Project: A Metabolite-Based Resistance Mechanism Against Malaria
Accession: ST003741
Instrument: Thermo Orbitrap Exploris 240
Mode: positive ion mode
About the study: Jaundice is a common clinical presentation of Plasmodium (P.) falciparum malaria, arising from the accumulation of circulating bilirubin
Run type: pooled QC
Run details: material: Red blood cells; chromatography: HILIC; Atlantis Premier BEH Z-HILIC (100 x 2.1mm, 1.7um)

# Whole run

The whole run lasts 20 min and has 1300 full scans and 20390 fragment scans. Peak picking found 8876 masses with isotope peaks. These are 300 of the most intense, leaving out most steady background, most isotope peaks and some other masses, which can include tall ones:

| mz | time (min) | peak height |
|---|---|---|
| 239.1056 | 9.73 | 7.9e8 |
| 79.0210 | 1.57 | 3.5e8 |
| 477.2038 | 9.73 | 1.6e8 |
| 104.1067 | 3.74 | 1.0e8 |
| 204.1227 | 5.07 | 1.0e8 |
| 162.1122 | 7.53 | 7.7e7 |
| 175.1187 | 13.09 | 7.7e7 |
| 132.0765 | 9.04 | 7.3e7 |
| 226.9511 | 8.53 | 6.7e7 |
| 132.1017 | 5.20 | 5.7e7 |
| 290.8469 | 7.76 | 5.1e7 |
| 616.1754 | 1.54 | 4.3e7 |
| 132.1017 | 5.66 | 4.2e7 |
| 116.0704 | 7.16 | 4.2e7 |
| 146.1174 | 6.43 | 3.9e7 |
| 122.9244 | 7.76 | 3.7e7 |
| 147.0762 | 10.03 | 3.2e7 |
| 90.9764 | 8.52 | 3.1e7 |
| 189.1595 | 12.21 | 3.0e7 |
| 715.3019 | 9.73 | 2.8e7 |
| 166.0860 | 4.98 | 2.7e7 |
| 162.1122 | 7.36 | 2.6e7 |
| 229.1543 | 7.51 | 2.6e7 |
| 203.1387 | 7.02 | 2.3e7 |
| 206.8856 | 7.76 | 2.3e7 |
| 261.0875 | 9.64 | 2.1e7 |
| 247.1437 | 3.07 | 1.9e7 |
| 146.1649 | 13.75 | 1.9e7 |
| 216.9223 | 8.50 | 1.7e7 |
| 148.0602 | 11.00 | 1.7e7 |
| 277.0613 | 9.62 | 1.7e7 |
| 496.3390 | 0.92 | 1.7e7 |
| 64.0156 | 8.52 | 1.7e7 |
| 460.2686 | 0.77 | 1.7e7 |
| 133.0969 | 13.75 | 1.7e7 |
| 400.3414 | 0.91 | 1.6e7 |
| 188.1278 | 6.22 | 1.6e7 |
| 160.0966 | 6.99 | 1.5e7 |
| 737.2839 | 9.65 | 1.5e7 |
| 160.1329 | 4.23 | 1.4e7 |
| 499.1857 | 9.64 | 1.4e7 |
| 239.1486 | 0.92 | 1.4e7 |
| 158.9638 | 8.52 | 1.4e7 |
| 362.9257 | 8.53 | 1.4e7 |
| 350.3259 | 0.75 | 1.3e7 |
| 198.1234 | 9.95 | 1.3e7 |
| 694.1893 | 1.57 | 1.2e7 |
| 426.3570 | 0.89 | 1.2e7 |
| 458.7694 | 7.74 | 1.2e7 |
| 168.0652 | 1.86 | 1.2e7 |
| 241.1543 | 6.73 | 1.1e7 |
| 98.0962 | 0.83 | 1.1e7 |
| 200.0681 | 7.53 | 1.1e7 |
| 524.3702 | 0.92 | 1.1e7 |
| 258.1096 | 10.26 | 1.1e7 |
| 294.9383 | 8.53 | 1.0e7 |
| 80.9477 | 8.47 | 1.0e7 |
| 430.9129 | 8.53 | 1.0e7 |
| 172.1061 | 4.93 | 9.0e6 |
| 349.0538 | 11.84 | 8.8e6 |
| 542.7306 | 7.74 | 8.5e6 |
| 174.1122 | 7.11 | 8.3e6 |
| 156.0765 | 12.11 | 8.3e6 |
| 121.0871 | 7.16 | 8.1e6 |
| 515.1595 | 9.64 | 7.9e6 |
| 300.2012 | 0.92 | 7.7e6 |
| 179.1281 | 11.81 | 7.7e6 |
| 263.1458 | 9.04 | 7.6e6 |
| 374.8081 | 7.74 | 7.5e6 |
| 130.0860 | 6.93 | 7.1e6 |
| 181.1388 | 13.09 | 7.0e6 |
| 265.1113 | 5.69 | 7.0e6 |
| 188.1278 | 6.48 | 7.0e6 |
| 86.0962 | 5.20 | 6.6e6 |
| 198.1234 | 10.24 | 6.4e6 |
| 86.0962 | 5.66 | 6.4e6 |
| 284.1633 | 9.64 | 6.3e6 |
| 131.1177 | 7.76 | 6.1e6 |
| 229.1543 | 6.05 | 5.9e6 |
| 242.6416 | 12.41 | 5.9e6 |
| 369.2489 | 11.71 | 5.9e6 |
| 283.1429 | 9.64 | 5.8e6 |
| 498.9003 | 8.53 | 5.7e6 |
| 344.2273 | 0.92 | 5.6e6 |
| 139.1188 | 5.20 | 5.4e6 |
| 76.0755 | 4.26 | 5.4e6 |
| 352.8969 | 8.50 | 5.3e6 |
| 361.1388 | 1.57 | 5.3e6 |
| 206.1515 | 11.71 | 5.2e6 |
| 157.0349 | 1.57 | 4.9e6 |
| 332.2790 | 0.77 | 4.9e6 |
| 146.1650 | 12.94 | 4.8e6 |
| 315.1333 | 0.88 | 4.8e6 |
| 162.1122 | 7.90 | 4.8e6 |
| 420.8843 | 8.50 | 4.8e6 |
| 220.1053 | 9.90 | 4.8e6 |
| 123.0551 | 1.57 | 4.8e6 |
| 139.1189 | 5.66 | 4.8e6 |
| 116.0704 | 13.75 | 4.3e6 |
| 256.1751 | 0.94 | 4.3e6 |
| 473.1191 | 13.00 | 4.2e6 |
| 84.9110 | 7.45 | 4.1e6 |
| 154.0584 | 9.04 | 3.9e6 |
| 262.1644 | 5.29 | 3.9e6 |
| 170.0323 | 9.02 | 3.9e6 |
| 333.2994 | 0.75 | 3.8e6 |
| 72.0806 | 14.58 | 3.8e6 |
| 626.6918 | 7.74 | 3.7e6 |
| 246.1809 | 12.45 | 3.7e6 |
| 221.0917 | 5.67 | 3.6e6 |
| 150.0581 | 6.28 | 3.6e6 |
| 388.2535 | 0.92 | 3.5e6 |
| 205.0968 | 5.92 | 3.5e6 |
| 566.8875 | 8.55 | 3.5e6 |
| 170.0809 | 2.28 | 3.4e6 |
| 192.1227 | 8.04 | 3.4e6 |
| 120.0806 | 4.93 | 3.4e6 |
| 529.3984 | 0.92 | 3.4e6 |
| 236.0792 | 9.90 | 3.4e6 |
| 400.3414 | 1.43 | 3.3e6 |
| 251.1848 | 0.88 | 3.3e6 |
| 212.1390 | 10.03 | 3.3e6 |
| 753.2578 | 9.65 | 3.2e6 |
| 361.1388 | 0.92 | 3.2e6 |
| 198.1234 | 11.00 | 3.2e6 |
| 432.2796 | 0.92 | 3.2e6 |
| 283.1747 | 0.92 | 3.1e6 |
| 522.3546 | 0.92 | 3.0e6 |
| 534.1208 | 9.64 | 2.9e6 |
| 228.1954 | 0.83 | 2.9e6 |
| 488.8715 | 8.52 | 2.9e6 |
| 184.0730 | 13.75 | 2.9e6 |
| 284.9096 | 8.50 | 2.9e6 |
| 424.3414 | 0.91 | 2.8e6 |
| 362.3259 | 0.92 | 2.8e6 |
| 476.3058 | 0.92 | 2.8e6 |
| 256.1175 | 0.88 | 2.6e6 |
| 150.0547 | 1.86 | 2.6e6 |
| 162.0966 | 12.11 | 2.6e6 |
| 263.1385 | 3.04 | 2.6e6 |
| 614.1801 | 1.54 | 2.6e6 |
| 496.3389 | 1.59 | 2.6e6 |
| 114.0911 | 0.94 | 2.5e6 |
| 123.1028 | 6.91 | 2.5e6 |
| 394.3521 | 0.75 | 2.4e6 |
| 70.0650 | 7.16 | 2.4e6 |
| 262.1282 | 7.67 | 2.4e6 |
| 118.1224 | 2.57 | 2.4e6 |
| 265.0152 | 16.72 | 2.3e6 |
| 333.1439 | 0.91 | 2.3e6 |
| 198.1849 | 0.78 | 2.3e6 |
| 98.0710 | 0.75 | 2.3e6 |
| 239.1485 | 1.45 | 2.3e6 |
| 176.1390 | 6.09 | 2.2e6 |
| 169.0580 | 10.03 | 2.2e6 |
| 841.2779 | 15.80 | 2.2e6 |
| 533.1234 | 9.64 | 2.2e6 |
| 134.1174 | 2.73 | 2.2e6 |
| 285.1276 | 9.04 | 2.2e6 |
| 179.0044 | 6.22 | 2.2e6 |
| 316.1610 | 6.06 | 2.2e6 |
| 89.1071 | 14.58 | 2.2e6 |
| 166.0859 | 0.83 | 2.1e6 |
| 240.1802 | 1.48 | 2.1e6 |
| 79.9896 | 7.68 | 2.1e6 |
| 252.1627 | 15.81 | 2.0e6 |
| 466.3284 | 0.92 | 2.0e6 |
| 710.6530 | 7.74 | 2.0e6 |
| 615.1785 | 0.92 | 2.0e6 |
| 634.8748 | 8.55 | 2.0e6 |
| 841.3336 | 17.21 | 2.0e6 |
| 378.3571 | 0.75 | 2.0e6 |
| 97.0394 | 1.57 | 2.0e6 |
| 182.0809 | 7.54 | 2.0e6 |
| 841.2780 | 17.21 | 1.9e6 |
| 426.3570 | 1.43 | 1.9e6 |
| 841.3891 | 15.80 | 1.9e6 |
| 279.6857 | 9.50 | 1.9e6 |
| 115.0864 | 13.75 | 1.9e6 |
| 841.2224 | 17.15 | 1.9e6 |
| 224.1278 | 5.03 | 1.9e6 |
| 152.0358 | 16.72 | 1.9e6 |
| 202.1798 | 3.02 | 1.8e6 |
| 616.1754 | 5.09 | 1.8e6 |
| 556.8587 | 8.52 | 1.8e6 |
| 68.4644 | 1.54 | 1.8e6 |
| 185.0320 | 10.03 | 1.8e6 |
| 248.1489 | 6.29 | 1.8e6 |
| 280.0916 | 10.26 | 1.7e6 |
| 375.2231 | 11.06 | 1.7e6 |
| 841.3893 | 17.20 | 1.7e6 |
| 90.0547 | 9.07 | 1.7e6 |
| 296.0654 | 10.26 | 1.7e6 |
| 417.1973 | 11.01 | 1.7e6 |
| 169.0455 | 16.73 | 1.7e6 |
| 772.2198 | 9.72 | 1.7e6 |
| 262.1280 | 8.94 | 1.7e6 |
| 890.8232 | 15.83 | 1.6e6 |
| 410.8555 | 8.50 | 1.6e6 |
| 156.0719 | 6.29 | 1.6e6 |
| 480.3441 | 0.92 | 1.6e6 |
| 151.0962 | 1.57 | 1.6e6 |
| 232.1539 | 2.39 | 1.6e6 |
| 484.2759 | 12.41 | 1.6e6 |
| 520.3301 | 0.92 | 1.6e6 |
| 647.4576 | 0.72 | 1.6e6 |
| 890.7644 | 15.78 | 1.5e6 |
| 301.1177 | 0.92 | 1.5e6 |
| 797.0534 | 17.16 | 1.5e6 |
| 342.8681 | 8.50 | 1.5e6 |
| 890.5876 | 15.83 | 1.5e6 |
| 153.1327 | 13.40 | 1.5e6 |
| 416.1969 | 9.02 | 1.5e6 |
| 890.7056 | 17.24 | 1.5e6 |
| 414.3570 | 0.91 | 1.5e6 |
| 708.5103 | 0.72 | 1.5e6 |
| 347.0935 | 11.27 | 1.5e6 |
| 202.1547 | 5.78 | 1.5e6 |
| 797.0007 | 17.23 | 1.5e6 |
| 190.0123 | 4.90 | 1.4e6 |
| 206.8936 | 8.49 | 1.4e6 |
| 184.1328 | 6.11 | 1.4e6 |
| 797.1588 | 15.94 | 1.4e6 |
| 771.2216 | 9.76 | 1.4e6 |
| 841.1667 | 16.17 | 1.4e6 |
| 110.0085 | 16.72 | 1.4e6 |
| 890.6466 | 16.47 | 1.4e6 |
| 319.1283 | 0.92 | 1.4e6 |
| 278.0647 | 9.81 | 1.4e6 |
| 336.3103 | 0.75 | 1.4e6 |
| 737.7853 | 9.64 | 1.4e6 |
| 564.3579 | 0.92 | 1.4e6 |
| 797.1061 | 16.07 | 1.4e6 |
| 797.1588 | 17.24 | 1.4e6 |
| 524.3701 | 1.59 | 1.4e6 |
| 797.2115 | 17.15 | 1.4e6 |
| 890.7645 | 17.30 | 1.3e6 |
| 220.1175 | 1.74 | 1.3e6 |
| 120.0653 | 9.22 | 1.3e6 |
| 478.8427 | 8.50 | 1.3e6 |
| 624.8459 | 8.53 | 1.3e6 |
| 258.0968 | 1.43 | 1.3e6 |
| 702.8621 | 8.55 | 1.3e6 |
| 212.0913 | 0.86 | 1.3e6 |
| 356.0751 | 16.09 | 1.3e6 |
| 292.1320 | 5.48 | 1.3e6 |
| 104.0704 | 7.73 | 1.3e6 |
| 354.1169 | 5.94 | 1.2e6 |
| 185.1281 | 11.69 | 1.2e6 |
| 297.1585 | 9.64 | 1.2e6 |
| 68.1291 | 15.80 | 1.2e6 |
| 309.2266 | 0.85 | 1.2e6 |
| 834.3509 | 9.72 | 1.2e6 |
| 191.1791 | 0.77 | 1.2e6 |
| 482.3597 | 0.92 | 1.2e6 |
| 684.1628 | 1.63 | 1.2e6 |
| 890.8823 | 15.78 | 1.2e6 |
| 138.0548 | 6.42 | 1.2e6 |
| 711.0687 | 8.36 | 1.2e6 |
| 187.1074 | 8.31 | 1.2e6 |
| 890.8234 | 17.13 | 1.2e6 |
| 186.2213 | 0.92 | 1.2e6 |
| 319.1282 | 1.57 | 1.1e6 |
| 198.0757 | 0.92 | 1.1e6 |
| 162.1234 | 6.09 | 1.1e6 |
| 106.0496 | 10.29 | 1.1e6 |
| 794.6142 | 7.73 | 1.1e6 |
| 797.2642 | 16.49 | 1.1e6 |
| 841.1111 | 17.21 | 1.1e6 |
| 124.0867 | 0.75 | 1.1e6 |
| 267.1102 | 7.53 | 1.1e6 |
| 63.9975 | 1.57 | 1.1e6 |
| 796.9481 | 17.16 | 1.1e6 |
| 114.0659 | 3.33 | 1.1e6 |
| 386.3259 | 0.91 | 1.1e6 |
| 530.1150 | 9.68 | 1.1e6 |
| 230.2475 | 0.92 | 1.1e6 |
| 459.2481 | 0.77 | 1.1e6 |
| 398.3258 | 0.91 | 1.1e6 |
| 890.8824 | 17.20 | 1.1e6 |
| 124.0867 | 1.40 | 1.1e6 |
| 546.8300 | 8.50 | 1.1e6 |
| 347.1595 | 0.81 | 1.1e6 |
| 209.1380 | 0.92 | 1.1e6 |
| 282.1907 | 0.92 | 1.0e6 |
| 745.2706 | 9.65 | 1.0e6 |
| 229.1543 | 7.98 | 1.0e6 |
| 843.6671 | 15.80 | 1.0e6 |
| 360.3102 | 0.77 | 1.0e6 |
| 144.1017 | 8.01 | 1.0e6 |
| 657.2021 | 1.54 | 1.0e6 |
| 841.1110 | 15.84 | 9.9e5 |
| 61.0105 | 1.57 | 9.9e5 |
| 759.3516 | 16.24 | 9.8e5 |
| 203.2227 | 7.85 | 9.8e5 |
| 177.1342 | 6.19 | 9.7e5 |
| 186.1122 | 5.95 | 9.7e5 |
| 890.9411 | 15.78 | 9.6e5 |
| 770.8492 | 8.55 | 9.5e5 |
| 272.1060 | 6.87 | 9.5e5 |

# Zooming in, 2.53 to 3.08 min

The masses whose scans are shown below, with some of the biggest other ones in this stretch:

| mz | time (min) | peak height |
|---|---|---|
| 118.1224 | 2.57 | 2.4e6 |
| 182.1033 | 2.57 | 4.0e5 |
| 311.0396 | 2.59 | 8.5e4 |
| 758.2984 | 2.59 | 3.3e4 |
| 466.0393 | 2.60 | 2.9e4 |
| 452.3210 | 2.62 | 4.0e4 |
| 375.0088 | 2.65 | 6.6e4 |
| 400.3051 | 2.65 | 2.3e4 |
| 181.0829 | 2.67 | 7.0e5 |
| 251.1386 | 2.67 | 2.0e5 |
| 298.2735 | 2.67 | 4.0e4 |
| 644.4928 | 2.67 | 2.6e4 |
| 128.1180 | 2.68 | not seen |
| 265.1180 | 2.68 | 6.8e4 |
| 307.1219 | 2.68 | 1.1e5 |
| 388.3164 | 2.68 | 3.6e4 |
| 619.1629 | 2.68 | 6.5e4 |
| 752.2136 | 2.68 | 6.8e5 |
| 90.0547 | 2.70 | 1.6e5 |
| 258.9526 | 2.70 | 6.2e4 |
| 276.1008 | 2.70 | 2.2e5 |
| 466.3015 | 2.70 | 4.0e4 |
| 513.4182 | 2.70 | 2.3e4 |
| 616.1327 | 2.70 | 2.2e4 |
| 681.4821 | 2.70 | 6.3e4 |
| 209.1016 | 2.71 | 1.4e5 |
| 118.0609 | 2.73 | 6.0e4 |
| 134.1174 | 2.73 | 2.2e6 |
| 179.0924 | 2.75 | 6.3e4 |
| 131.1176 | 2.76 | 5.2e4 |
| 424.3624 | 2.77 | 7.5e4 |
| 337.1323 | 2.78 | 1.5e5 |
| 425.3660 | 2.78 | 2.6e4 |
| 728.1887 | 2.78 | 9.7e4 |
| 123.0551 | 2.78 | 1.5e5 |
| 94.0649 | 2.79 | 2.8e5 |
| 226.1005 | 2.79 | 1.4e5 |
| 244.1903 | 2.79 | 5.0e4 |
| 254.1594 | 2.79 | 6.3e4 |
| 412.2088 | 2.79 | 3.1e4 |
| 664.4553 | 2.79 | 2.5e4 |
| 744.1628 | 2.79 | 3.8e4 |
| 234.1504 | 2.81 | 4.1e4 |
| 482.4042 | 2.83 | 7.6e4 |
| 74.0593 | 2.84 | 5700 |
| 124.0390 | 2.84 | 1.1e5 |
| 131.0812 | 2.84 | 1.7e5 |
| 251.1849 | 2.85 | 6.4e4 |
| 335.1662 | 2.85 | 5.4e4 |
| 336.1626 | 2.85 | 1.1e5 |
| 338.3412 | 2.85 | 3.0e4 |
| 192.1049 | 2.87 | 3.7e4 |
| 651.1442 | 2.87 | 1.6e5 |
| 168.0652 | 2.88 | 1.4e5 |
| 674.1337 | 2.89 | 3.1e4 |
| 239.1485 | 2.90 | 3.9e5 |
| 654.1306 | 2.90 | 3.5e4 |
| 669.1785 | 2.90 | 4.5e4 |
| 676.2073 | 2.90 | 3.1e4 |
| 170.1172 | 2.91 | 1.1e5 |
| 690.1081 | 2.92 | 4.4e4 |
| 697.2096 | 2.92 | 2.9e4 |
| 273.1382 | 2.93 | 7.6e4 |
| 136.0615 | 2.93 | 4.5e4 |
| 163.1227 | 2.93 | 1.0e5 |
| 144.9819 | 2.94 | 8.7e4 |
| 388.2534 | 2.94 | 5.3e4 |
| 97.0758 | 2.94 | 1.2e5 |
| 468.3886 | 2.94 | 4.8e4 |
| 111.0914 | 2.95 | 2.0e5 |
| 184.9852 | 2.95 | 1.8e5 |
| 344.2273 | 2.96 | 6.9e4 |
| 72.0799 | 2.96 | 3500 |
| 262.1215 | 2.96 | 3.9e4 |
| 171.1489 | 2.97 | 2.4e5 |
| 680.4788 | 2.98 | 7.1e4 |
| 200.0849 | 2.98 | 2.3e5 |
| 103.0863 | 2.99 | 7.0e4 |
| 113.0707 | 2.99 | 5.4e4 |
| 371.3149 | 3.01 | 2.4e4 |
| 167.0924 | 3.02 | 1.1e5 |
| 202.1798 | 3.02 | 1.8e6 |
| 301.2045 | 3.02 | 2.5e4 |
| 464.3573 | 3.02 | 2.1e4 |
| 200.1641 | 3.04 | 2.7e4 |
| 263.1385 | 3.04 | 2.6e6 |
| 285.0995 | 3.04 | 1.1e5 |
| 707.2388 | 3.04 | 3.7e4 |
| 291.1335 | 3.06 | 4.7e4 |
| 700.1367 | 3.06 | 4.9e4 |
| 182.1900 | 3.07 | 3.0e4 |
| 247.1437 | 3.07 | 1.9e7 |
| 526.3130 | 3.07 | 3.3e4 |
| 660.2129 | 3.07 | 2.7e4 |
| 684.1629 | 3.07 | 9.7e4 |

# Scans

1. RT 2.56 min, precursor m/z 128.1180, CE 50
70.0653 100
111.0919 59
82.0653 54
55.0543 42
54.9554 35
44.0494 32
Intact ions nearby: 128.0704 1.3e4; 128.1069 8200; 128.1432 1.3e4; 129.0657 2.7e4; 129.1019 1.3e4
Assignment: Ion formula C6H14N3+; adduct and structure open. Estimated probability 1.00.
Peak assignments:
  m/z 111.0919 C6H11N2+ loss of NH3
  m/z 82.0653 C5H8N+ loss of CH6N2
  m/z 70.0653 C4H8N+ loss of C2H6N2
  m/z 55.0543 C4H7+ loss of C2H7N3
  m/z 44.0494 C2H6N+ loss of C4H8N2

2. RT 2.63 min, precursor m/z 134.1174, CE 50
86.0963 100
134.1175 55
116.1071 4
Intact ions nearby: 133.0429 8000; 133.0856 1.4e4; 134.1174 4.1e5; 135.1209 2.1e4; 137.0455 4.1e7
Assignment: Ion formula C6H16NO2+; adduct and structure open. Estimated probability 1.00.
Peak assignments:
  m/z 134.1175 precursor
  m/z 116.1071 C6H14NO+ loss of H2O
  m/z 86.0963 C5H12N+ loss of CH4O2

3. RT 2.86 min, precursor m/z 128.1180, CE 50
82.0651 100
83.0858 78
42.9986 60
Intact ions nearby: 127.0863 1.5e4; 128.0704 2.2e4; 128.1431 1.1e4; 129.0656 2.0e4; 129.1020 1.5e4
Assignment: Ion C6H14N3+, likely [M+H]+ of C6H13N3; structure open.

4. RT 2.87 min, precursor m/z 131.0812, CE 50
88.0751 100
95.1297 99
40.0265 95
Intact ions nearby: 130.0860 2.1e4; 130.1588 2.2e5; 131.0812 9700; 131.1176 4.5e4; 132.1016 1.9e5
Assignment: Ion C5H11N2O2+, likely [M+H]+ of C5H10N2O2; structure open. The spectrum may be mixed.

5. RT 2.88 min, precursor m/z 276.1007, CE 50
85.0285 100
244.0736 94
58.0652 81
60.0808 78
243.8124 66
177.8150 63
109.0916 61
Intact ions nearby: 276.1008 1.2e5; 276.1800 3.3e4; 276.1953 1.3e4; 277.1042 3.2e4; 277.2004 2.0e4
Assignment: Ion formula probably C10H18N3O4S+. A better scan would help confirm this.

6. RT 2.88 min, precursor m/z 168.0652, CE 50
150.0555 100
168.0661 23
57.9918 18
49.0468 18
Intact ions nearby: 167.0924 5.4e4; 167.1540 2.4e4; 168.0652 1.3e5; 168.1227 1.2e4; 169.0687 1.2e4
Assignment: Ion C8H10NO3+, likely [M+H]+ of C8H9NO3; structure open. Estimated probability 0.84.
Peak assignments:
  m/z 168.0661 precursor
  m/z 150.0555 C8H8NO2+ loss of H2O
  m/z 57.9918 CNO2+ loss of C7H10O
Ranked candidates for C8H9NO3 [M+H]+:
  Pyridoxal, Cc1ncc(CO)c(C=O)c1O: 0.14
  something else: 0.86

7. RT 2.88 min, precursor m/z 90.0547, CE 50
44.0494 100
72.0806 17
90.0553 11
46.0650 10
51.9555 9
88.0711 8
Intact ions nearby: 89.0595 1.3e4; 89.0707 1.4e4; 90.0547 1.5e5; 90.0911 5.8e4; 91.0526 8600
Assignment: Tentatively Alanine, CC(N)C(=O)O (C3H7NO2, [M+H]+). Estimated probability 0.50.
Peak assignments:
  m/z 90.0553 precursor
  m/z 46.0650 C2H8N+ loss of CO2
  m/z 44.0494 C2H6N+ loss of CH2O2
Ranked candidates for C3H7NO2 [M+H]+:
  Alanine, CC(N)C(=O)O: 0.50
  Sarcosine, CNCC(=O)O: 0.13
  something else: 0.37

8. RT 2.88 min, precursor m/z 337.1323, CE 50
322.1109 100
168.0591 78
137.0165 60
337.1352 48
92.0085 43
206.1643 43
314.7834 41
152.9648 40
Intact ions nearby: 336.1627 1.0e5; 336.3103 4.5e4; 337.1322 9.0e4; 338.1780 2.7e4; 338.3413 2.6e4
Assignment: Ion formula probably C15H21N4O3S+. Estimated probability 0.72.
Peak assignments:
  m/z 337.1352 precursor
  m/z 206.1643 C12H20N3+ loss of C3HNO3S
  m/z 168.0591 C7H10N3S+ loss of C8H11NO3
  m/z 137.0165 C6H5N2S+
Ranked candidates for C15H20N4O3S [M+H]+:
  CN(Cc1cn2ccsc2n1)C(=O)NC1CCC(C(=O)O)CC1 (in silico): 0.14
  something else: 0.86

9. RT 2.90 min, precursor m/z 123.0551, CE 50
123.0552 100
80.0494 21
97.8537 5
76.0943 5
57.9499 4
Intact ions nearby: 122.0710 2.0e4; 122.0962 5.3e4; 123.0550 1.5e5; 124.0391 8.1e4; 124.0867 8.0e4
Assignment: Ion C6H7N2O+, likely [M+H]+ of C6H6N2O; structure open. Estimated probability 0.86.
Peak assignments:
  m/z 123.0552 precursor
  m/z 80.0494 C5H6N+ loss of HNCO
Ranked candidates for C6H6N2O [M+H]+:
  Nicotinamide, NC(=O)c1cccnc1: 0.43
  4H-pyrrolo[1,2-e][1,2,5]oxadiazine, C1=NOc2cccn2C1: 0.12
  Isonicotinamide, NC(=O)c1ccncc1: 0.08
  something else: 0.37

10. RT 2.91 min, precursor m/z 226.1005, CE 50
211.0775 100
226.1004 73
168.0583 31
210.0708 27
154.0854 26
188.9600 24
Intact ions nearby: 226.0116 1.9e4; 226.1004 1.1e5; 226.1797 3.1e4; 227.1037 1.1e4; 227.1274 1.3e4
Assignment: Ion C10H16N3OS+, likely [M+H]+ of C10H15N3OS; structure open. A better scan would help confirm this. Estimated probability 0.91.
Peak assignments:
  m/z 226.1004 precursor
  m/z 211.0775 C9H13N3OS+•
  m/z 168.0583 C7H10N3S+ loss of C3H6O

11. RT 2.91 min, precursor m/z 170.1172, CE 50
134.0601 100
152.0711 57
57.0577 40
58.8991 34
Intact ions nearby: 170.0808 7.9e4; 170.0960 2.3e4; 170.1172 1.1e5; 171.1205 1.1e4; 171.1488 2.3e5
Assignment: Ion formula C9H16NO2+; adduct and structure open. Much of the strong signal is not assigned to this ion. The spectrum may be mixed.

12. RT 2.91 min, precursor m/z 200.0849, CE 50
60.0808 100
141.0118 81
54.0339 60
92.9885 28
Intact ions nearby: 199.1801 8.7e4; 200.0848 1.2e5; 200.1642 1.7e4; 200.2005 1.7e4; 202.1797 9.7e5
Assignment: Ion formula probably C8H14N3OS+. Estimated probability 0.89.
Peak assignments:
  m/z 141.0118 C5H5N2OS+ loss of C3H9N
  m/z 60.0808 C3H10N+ loss of C5H4N2OS
  m/z 54.0339 C3H4N+ loss of C5H10N2OS

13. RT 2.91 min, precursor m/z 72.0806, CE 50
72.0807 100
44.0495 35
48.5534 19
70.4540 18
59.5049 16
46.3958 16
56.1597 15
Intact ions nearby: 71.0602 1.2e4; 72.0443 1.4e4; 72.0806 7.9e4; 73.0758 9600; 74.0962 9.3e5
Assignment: Ion formula C4H10N+; adduct and structure open. A better scan would help confirm this.

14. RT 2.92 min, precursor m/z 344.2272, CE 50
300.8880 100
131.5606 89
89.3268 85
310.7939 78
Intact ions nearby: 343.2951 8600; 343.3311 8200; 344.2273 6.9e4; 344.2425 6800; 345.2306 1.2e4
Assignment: Ion formula probably C14H34NO8+. A better scan would help confirm this. Much of the strong signal is not assigned to this ion.

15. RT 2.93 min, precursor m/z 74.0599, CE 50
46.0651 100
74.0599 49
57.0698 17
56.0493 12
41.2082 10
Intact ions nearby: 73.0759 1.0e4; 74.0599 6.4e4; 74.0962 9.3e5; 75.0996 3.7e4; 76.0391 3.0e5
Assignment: Ion C3H8NO+, likely [M+H]+ of C3H7NO; structure open. Estimated probability 0.98. The spectrum may be mixed.
Peak assignments:
  m/z 74.0599 precursor
  m/z 56.0493 C3H6N+ loss of H2O
  m/z 46.0651 C2H8N+ loss of CO
Ranked candidates for C3H7NO [M+H]+:
  Dimethylformamide, CN(C)C=O: 0.49
  N-Methylacetamide, CNC(C)=O: 0.11
  something else: 0.40

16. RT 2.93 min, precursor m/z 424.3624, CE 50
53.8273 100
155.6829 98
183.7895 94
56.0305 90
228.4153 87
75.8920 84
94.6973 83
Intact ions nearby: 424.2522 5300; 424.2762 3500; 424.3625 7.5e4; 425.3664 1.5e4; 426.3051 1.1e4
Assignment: Ion formula probably C22H50NO6+. A better scan would help confirm this. Much of the strong signal is not assigned to this ion.

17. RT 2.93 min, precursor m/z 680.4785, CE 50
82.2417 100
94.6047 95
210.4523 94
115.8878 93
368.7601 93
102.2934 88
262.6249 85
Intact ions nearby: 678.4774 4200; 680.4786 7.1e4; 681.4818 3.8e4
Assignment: Ion formula probably C42H67NO4P+. Another ion of the same compound would help confirm this. Much of the strong signal is not assigned to this ion.

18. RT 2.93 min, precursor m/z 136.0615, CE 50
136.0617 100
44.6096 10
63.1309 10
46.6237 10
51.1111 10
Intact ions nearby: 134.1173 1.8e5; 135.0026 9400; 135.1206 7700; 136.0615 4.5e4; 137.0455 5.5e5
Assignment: Ion formula C5H6N5+; adduct and structure open. A better scan would help confirm this.

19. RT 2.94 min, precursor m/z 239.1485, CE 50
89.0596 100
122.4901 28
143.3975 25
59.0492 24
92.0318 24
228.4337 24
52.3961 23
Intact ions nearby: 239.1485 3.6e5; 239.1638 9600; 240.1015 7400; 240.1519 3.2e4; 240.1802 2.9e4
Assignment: Ion formula C10H23O6+; adduct and structure open. Estimated probability 0.97.
Peak assignments:
  m/z 89.0596 C4H9O2+ loss of C6H14O4
  m/z 59.0492 C3H7O+ loss of C7H16O5
Ranked candidates for C10H22O6 [M+H]+:
  pentaethylene glycol, OCCOCCOCCOCCOCCO: 0.42
  something else: 0.58

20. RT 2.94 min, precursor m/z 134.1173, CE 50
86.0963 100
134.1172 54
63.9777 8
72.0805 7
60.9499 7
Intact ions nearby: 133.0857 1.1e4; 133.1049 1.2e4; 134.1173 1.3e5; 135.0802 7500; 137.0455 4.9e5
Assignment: Ion C6H16NO2+, likely [M+H]+ of C6H15NO2; structure open. Estimated probability 0.85.
Peak assignments:
  m/z 134.1172 precursor
  m/z 86.0963 C5H12N+ loss of CH4O2
  m/z 72.0805 C4H10N+ loss of C2H6O2

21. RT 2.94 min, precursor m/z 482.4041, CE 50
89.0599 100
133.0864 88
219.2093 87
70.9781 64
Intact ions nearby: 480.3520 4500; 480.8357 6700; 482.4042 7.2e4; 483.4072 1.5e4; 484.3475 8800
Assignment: Ion C25H56NO7+, likely [M+NH4]+ of C25H52O7; structure open. A better scan would help confirm this. Estimated probability 0.83.
Ranked candidates for C25H52O7 [M+NH4]+:
  CCCCCCCCCCCCCOCCOCCOCCOCCOCCOCCO: 0.23
  CC(C)CCCCCCCCCCOCCOCCOCCOCCOCCOCCO: 0.04
  something else: 0.73

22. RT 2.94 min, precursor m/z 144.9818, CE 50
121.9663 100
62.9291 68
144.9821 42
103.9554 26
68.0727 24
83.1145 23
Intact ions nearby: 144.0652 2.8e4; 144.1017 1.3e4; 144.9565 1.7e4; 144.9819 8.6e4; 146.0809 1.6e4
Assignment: Reads as inorganic or metal-containing ion. Estimated probability 0.65.

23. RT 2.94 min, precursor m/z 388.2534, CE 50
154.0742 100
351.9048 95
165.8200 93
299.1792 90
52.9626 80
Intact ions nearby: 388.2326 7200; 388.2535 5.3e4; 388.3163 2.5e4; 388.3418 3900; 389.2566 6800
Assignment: Ion formula probably C16H38NO9+. A better scan would help confirm this. Much of the strong signal is not assigned to this ion.

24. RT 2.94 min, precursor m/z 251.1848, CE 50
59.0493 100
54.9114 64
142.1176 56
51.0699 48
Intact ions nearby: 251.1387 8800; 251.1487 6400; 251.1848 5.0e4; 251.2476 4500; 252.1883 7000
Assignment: Ion formula probably C12H27O5+. Much of the strong signal is not assigned to this ion.

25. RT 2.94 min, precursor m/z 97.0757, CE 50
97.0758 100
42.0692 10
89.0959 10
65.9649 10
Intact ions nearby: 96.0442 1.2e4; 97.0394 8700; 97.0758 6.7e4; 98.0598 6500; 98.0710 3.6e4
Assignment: Ion formula probably C5H9N2+.

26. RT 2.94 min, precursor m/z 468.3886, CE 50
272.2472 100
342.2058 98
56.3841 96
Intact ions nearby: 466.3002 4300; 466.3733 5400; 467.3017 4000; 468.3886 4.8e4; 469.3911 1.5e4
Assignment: Ion formula probably C24H54NO7+. A better scan would help confirm this. Much of the strong signal is not assigned to this ion.

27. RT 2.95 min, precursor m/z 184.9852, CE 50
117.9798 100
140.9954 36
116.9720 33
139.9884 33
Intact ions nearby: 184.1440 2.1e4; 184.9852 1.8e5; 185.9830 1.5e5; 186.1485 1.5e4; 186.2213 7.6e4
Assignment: Reads as inorganic or metal-containing ion. A better scan would help confirm this. Estimated probability 0.78.

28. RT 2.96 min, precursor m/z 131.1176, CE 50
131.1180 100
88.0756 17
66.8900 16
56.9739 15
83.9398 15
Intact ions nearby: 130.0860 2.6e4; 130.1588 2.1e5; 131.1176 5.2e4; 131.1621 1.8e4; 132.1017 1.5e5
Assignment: Ion C6H15N2O+, likely [M+H]+ of C6H14N2O; structure open.

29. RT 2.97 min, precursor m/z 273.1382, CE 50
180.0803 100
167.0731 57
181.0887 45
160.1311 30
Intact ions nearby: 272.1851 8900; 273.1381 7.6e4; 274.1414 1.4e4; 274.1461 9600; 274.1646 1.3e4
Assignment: Ion formula probably C19H17N2+. A better scan would help confirm this. Estimated probability 0.88.
Peak assignments:
  m/z 181.0887 C13H11N+•
  m/z 180.0803 C13H10N+ loss of C6H7N
  m/z 167.0731 C12H9N+•
Ranked candidates for C19H16N2 [M+H]+:
  N,N'-diphenylbenzenecarboximidamide, c1ccc(N=C(Nc2ccccc2)c2ccccc2)cc1: 0.22
  N-(benzhydrylideneamino)aniline, c1ccc(NN=C(c2ccccc2)c2ccccc2)cc1: 0.06
  something else: 0.72

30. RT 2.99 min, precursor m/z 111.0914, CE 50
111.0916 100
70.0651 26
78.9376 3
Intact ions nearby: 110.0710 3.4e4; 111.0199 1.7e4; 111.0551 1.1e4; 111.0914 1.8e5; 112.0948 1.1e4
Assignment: Ion formula C6H11N2+; adduct and structure open. A better scan would help confirm this. Estimated probability 0.97.
Peak assignments:
  m/z 111.0916 precursor
  m/z 70.0651 C4H8N+ loss of C2H3N

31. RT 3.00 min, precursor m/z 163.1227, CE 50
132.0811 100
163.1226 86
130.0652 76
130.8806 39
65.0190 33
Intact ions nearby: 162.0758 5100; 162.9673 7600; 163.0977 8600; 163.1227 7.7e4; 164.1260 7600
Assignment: [M+H]+ of C10H14N2, probably Metanicotine, CNCCC=Cc1cccnc1.

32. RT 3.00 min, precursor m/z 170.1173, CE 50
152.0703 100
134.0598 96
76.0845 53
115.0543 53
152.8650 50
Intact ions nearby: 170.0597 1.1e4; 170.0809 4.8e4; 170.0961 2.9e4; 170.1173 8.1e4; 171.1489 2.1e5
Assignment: Ion formula probably C9H16NO2+. Much of the strong signal is not assigned to this ion. The spectrum may be mixed.

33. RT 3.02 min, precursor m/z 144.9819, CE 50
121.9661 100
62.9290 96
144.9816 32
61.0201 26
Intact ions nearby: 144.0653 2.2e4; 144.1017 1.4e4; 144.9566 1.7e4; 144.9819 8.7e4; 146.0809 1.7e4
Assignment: Reads as inorganic or metal-containing ion. A better scan would help confirm this. Estimated probability 0.78.

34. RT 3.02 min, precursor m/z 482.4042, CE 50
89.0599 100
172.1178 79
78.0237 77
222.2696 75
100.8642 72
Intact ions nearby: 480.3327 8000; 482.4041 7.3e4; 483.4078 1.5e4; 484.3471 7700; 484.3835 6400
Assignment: Ion formula probably C25H56NO7+. A better scan would help confirm this. Much of the strong signal is not assigned to this ion.

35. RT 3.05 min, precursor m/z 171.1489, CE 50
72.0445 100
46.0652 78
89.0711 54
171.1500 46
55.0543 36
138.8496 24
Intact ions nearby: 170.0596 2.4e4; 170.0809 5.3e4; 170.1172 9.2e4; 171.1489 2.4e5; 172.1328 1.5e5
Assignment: 3-Cyclohexyl-1,1-dimethylurea, CN(C)C(=O)NC1CCCCC1; C9H18N2O, [M+H]+. No standard was run. Estimated probability 0.91. Class: Organic carbonic acids and derivatives.
Peak assignments:
  m/z 171.1500 precursor
  m/z 89.0711 C3H9N2O+ loss of C6H10
  m/z 72.0445 C3H6NO+ loss of C6H13N
  m/z 55.0543 C4H7+ loss of C5H12N2O
  m/z 46.0652 C2H8N+ loss of C7H11NO
Ranked candidates for C9H18N2O [M+H]+:
  3-Cyclohexyl-1,1-dimethylurea, CN(C)C(=O)NC1CCCCC1: 0.91
  something else: 0.09

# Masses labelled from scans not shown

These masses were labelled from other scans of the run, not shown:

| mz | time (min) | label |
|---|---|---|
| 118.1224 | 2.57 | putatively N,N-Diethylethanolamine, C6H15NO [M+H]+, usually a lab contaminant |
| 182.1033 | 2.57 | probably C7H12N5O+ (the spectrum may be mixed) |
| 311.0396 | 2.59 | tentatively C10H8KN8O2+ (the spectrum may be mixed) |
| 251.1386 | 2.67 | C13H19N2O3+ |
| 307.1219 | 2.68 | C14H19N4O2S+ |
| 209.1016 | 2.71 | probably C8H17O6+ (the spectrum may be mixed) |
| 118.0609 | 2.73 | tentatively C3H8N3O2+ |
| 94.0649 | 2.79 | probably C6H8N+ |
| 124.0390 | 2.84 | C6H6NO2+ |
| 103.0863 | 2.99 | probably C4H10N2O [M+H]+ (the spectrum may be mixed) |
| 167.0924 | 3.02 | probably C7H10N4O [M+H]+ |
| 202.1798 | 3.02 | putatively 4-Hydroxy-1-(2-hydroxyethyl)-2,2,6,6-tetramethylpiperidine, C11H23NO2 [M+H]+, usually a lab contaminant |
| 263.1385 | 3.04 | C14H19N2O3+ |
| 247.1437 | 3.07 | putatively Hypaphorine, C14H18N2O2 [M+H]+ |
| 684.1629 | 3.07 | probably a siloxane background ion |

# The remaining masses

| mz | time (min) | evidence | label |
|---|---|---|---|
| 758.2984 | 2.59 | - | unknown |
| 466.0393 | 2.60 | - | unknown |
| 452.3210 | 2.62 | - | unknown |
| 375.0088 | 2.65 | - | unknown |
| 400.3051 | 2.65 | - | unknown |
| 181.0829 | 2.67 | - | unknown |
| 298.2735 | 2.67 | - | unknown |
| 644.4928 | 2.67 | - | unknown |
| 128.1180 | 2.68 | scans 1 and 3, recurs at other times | probably C6H13N3 [M+H]+ (not in the survey scan, so doubtful) (perhaps background, or a peak's tail) |
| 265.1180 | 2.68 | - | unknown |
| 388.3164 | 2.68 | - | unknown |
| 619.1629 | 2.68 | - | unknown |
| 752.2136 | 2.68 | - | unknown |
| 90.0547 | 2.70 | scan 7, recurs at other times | tentatively Alanine, C3H7NO2 [M+H]+ (perhaps background, or a peak's tail) |
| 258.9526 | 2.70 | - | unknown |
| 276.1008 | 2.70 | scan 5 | tentatively C10H18N3O4S+ |
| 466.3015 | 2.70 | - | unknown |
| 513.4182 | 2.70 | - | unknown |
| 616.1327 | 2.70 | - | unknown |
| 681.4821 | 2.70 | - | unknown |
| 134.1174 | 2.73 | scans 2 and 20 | probably C6H15NO2 [M+H]+ |
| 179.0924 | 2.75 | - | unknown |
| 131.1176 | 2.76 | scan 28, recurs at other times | probably C6H14N2O [M+H]+ (perhaps background, or a peak's tail) |
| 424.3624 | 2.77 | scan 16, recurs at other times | tentatively C22H50NO6+ (the spectrum may be mixed) (perhaps background, or a peak's tail) |
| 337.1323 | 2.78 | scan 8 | tentatively C15H21N4O3S+ |
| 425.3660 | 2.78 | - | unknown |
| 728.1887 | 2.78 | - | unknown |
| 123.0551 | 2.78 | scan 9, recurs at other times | probably C6H6N2O [M+H]+ (perhaps background, or a peak's tail) |
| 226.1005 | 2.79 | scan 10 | probably C10H15N3OS [M+H]+ |
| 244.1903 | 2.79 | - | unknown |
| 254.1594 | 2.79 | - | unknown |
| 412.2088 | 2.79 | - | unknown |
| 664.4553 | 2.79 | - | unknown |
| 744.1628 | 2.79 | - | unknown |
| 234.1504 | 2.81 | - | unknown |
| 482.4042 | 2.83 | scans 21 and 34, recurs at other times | probably C25H52O7 [M+NH4]+ (perhaps background, or a peak's tail) |
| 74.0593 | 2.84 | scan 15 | probably C3H7NO [M+H]+ (the spectrum may be mixed) |
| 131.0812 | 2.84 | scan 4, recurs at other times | probably C5H10N2O2 [M+H]+ (the spectrum may be mixed) (perhaps background, or a peak's tail) |
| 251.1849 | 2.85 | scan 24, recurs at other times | tentatively C12H27O5+ (the spectrum may be mixed) (perhaps background, or a peak's tail) |
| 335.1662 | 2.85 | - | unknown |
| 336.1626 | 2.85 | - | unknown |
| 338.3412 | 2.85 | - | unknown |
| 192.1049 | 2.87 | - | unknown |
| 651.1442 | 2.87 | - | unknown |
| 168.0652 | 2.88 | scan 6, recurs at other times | probably C8H9NO3 [M+H]+ (perhaps background, or a peak's tail) |
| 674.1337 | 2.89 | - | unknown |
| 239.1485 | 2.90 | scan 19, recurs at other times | C10H23O6+ (perhaps background, or a peak's tail) |
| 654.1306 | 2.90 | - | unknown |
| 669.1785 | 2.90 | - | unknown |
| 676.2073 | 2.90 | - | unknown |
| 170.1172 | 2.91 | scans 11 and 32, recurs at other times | probably C9H16NO2+ (the spectrum may be mixed) (perhaps background, or a peak's tail) |
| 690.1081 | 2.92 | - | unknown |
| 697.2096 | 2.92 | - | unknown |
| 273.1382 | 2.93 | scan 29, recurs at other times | tentatively C19H17N2+ (perhaps background, or a peak's tail) |
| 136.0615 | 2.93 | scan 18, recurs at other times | probably C5H6N5+ (perhaps background, or a peak's tail) |
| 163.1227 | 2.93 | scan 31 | likely Metanicotine, C10H14N2 [M+H]+ |
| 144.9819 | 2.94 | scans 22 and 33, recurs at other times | probably an inorganic or metal-containing ion (perhaps background, or a peak's tail) |
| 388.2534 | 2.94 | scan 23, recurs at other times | tentatively C16H38NO9+ (the spectrum may be mixed) (perhaps background, or a peak's tail) |
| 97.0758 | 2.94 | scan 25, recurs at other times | tentatively C5H9N2+ (perhaps background, or a peak's tail) |
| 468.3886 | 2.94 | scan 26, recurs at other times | tentatively C24H54NO7+ (the spectrum may be mixed) (perhaps background, or a peak's tail) |
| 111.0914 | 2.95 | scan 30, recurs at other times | probably C6H11N2+ (perhaps background, or a peak's tail) |
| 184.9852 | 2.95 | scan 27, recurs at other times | probably an inorganic or metal-containing ion (perhaps background, or a peak's tail) |
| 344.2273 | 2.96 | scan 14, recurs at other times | tentatively C14H34NO8+ (the spectrum may be mixed) (perhaps background, or a peak's tail) |
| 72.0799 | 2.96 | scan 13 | probably C4H10N+ |
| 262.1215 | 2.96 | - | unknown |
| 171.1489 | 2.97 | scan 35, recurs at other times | 3-Cyclohexyl-1,1-dimethylurea, C9H18N2O [M+H]+ (perhaps background, or a peak's tail) |
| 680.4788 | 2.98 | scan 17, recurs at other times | tentatively C42H67NO4P+ (the spectrum may be mixed) (perhaps background, or a peak's tail) |
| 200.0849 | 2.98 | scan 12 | tentatively C8H14N3OS+ |
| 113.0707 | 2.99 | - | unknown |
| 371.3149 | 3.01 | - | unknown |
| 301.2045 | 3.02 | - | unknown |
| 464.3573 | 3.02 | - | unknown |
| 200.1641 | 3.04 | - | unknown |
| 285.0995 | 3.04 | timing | probably [M+K]+ of the molecule that gives 247.1437 (putatively Hypaphorine) |
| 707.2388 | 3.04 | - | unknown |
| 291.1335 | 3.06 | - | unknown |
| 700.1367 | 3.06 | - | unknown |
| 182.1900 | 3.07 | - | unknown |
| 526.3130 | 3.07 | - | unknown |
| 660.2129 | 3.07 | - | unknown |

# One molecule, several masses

- At 3.07 min, 2 masses probably come from one molecule, putatively Hypaphorine (C14H18N2O2): 247.1437 [M+H]+ and 285.0995 [M+K]+.